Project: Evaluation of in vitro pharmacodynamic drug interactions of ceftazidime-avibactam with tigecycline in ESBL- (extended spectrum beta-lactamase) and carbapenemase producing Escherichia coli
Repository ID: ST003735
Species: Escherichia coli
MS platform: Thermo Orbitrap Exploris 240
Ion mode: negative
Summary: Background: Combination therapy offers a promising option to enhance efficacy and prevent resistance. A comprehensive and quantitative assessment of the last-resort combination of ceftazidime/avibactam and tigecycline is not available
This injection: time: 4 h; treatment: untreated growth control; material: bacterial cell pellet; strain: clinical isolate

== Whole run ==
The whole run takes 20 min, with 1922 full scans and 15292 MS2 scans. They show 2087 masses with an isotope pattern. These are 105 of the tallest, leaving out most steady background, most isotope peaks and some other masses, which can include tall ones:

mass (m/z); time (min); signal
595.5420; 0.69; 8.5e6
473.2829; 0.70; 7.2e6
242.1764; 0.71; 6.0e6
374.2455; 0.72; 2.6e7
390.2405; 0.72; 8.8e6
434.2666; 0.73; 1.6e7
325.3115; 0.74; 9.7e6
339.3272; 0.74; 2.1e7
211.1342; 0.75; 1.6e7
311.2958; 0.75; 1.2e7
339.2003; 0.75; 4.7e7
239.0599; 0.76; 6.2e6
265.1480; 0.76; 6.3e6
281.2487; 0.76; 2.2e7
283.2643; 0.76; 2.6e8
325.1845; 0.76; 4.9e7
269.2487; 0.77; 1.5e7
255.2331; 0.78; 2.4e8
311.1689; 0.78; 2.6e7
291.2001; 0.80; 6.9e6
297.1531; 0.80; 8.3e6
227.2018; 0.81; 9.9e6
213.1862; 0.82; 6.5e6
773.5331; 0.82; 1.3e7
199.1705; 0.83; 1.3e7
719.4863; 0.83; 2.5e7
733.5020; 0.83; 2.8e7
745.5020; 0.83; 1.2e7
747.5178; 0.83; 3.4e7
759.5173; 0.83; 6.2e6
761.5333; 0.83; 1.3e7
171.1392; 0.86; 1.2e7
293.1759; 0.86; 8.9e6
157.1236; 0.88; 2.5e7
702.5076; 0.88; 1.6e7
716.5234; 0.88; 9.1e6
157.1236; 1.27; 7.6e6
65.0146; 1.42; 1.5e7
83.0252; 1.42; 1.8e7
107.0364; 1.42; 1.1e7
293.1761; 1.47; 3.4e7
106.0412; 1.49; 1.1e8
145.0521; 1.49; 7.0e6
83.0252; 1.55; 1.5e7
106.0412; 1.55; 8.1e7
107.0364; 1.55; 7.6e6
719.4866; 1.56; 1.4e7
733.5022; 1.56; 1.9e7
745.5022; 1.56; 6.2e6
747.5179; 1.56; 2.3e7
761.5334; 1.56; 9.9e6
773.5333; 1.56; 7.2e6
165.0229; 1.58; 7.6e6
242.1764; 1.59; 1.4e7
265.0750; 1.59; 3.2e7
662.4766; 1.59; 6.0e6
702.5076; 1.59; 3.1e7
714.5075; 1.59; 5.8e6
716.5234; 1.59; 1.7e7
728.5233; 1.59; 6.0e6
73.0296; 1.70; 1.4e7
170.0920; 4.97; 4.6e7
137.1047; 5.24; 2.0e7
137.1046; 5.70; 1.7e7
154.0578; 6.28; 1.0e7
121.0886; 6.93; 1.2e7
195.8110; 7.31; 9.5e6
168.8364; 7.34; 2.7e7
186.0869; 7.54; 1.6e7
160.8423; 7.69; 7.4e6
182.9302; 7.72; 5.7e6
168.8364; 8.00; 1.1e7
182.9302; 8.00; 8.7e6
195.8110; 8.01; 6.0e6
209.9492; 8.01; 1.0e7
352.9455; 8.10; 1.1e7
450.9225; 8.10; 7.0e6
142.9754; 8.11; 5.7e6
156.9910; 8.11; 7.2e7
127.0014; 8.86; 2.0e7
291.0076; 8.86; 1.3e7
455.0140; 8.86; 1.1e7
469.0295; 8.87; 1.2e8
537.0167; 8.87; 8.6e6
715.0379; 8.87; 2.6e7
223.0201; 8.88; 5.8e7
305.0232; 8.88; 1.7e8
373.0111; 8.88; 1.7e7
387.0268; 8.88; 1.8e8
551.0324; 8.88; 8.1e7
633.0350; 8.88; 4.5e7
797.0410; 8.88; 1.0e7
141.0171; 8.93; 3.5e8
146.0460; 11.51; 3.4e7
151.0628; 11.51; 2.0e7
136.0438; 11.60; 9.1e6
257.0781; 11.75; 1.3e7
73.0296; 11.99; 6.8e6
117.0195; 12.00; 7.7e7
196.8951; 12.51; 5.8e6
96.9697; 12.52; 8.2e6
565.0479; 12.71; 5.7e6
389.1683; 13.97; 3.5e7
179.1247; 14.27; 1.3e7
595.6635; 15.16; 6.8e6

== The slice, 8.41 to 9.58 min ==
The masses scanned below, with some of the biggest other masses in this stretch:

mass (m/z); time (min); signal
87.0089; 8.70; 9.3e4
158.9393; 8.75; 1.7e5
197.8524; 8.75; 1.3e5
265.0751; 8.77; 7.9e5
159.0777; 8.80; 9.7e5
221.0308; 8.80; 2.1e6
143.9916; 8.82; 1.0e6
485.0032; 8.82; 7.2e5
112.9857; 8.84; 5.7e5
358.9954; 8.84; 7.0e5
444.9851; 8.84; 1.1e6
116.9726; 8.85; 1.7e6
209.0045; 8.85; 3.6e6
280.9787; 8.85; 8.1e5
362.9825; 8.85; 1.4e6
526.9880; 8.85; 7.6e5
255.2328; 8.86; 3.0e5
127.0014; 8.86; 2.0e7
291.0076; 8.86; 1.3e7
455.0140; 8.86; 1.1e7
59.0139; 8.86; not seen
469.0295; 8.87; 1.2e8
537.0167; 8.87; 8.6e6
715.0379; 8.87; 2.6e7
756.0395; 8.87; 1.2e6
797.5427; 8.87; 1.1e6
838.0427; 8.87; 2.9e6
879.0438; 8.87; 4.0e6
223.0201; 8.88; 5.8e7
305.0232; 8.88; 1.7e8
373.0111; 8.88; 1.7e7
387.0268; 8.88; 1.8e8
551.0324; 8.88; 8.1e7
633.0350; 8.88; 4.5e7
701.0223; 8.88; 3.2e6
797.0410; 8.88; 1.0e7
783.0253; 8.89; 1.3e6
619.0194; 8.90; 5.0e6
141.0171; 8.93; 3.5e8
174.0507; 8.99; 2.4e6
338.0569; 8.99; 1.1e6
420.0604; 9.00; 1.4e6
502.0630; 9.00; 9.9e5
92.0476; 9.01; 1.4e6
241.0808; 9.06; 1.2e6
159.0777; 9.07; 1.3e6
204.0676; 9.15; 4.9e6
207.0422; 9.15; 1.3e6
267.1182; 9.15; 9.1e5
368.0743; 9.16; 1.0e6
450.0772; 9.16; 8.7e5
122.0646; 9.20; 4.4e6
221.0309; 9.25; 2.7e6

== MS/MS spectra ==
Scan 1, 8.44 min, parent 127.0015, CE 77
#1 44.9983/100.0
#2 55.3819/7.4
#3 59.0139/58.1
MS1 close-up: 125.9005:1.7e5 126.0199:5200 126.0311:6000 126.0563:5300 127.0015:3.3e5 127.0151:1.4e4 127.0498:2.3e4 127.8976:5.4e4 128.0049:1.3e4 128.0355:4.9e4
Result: Probably not a sample metabolite as such: salt cluster ion, C3H4O4Na-.

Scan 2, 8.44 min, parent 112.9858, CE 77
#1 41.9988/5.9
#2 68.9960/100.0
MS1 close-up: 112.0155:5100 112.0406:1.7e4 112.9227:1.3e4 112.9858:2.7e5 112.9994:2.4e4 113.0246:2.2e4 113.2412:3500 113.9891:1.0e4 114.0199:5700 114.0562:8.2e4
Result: Tentatively Trifluoroacetic acid, O=C(O)C(F)(F)F (C2HF3O2, [M-H]-).
Peak formulas, by exact mass:
- m/z 68.9960 CF3- (CO2 lost)
Candidates for C2HF3O2 [M-H]-, with the chance of each:
- Trifluoroacetic acid, O=C(O)C(F)(F)F (52%)
- other (48%)

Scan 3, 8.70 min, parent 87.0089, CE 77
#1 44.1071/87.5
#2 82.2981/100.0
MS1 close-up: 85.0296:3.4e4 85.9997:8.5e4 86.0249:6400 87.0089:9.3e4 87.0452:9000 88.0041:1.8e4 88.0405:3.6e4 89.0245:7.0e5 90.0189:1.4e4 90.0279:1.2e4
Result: Composition C3H3O3-; not identified further. A better scan would help confirm this. Much of the strong signal is not assigned to this ion.

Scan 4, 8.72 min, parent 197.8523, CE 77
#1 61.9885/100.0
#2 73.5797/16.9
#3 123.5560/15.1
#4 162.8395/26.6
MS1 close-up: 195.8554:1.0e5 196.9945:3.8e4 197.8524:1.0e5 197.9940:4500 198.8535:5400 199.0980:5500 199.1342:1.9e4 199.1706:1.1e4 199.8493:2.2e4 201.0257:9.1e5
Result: Reads as inorganic or metal-containing ion.

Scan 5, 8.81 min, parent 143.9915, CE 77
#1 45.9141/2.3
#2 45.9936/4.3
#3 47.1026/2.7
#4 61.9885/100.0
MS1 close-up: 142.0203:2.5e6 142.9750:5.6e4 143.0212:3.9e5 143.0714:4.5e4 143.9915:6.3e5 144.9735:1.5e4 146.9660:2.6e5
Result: Probably not a sample metabolite as such: salt cluster ion, C2H3NO5Na-. A better scan would help confirm this.

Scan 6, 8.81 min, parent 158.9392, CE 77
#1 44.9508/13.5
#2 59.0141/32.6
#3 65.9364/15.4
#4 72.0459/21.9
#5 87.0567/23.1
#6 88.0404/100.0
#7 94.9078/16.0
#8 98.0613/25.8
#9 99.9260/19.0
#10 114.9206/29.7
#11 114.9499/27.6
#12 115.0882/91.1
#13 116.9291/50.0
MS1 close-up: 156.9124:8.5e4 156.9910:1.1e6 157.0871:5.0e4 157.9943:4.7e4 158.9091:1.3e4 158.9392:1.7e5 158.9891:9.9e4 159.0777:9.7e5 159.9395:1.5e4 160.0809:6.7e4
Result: Reads as inorganic or metal-containing ion. A better scan would help confirm this. The spectrum may be mixed.

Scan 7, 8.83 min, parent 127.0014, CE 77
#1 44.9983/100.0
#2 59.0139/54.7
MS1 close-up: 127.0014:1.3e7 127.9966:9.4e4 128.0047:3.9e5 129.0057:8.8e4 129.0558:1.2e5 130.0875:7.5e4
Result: Probably not a sample metabolite as such: salt cluster ion, C3H4O4Na-.

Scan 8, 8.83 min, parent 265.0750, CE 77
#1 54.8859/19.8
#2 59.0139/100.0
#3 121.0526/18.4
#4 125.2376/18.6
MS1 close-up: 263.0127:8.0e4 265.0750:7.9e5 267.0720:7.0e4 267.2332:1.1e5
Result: C10H17O6S-; most likely C10H18O6S as [M-H]-. No structure assigned. A better scan would help confirm this.
Peak formulas, by exact mass:
- m/z 59.0139 C2H3O2-

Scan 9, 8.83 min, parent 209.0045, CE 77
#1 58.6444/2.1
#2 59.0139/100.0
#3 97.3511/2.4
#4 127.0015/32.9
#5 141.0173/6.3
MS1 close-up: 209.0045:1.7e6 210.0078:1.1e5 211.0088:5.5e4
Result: Probably not a sample metabolite as such: salt cluster ion, C5H7O6Na2-.

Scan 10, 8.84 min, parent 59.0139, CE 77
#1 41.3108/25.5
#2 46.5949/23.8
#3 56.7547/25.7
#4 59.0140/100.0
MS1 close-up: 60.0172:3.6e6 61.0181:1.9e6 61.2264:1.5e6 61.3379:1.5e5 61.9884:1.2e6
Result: Composition C2H3O2-; not identified further. A better scan would help confirm this.

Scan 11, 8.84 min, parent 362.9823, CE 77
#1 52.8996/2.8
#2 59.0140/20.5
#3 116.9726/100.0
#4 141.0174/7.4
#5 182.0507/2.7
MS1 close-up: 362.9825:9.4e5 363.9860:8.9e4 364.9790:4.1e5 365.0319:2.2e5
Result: Probably not a sample metabolite as such: salt cluster ion, C8H12O8ClNa4-.

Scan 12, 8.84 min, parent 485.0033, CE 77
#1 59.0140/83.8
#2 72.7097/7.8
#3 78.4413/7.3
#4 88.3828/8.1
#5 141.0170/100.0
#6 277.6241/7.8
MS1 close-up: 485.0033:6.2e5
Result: Probably not a sample metabolite as such: salt cluster ion, C12H18O12Na4K-.

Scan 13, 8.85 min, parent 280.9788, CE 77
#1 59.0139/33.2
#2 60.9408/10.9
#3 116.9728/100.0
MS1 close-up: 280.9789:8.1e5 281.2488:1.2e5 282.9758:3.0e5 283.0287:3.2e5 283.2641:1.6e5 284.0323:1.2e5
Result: Probably not a sample metabolite as such: salt cluster ion, C6H9O6ClNa3-. A better scan would help confirm this.

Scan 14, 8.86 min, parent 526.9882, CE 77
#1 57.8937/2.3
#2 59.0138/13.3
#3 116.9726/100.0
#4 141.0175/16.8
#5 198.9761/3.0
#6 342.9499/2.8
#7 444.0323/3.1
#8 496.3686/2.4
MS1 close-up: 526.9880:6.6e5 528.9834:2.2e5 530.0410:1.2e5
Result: Reads as inorganic or metal-containing ion.

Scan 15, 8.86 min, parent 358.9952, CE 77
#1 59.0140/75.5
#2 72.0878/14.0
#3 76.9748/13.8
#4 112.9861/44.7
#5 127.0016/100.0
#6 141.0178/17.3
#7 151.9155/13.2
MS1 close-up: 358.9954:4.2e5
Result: Probably not a sample metabolite as such: salt cluster ion, C8H9O8F3Na3-.

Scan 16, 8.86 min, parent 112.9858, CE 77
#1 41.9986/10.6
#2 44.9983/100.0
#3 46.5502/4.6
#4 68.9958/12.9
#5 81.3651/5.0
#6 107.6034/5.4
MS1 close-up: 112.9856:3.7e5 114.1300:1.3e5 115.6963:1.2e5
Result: Best ion formula, uncertain: C2F3O2-. Much of the strong signal is not assigned to this ion.

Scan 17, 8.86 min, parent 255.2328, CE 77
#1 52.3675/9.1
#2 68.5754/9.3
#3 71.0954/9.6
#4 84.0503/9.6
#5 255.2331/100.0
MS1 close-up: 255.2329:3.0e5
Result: Composition C16H31O2-; not identified further. A better scan would help confirm this.

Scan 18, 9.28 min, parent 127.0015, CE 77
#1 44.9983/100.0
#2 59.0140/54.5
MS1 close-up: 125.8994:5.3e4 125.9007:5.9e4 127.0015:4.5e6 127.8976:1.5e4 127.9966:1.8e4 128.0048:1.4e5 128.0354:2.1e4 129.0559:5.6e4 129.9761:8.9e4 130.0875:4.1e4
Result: Probably not a sample metabolite as such: salt cluster ion, C3H4O4Na-.

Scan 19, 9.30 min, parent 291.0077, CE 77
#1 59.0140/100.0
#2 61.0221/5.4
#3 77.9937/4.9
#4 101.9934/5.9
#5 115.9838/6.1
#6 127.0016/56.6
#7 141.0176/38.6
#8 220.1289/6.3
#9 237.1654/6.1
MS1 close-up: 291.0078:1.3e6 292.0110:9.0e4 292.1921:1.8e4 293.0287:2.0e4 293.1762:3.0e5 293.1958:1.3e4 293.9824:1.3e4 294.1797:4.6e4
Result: Composition C7H14Cl2N2O4P-; not identified further. A better scan would help confirm this.

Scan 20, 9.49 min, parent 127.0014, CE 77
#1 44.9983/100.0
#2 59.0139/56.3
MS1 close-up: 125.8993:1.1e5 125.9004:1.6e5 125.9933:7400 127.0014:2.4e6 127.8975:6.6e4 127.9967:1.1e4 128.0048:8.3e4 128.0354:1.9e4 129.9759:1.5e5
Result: Probably not a sample metabolite as such: salt cluster ion, C3H4O4Na-.

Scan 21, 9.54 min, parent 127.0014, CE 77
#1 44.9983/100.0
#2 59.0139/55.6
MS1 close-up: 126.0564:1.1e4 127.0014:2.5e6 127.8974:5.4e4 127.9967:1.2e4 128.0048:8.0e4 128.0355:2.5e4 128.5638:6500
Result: Probably not a sample metabolite as such: salt cluster ion, C3H4O4Na-.

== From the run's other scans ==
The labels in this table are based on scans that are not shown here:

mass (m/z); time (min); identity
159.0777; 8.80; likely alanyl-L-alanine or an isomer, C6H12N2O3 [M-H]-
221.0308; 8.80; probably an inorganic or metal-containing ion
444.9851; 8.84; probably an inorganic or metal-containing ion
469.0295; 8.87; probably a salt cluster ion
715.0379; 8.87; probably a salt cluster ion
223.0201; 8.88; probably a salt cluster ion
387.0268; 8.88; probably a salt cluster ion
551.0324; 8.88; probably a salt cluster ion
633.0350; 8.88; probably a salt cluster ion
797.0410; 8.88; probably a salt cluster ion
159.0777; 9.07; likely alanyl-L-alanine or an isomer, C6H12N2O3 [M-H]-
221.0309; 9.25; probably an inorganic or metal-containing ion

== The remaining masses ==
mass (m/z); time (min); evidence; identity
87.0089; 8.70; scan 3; probably C3H3O3- (the spectrum may be mixed)
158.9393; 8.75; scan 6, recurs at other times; probably an inorganic or metal-containing ion (perhaps background, or a peak's tail)
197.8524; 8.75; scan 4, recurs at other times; probably an inorganic or metal-containing ion (perhaps background, or a peak's tail)
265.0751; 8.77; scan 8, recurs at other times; probably C10H18O6S [M-H]- (perhaps background, or a peak's tail)
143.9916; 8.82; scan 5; probably a salt cluster ion
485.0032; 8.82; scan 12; probably a salt cluster ion
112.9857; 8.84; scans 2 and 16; tentatively Trifluoroacetic acid, C2HF3O2 [M-H]-, usually a lab contaminant
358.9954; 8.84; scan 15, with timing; probably [M+HCOO+HCOONa]- of the molecule that gives 291.0076 (C6H13Cl2N2O2P)
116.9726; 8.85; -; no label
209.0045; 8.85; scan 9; probably a salt cluster ion
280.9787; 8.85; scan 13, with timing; probably [M+Cl]- of the molecule that gives 291.0076 (C6H13Cl2N2O2P)
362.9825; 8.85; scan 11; probably a salt cluster ion
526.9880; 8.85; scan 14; probably an inorganic or metal-containing ion
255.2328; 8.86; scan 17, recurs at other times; probably C16H31O2- (perhaps background, or a peak's tail)
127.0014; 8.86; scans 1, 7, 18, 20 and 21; probably a salt cluster ion
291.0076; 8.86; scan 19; probably C7H14Cl2N2O4P-, which with 305.0232, 280.9787 and 358.9954 fits [M+HCOO]- of C6H13Cl2N2O2P
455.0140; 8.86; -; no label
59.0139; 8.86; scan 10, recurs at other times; probably C2H3O2- (not in the survey scan, so doubtful) (perhaps background, or a peak's tail)
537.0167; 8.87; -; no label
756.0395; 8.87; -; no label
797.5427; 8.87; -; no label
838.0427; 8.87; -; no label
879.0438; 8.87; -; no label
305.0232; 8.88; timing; probably [M+CH3COO]- of the molecule that gives 291.0076 (C6H13Cl2N2O2P)
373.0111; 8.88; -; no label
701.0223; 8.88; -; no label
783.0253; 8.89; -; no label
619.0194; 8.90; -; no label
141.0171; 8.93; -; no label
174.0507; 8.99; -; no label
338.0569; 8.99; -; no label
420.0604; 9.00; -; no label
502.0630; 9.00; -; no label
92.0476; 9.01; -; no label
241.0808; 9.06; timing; probably [M-H+CH3COONa]- of the molecule that gives 159.0777 (likely alanyl-L-alanine or an isomer)
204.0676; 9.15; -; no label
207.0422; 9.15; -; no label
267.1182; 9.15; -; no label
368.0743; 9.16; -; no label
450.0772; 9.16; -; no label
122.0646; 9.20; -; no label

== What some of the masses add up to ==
- At 8.86 min, 4 masses probably come from one molecule, C6H13Cl2N2O2P: 291.0076 [M+HCOO]-, 305.0232 [M+CH3COO]-, 280.9787 [M+Cl]- and 358.9954 [M+HCOO+HCOONa]-.
- At 9.07 min, 2 masses probably come from one molecule, likely alanyl-L-alanine or an isomer (C6H12N2O3): 159.0777 [M-H]- and 241.0808 [M-H+CH3COONa]-.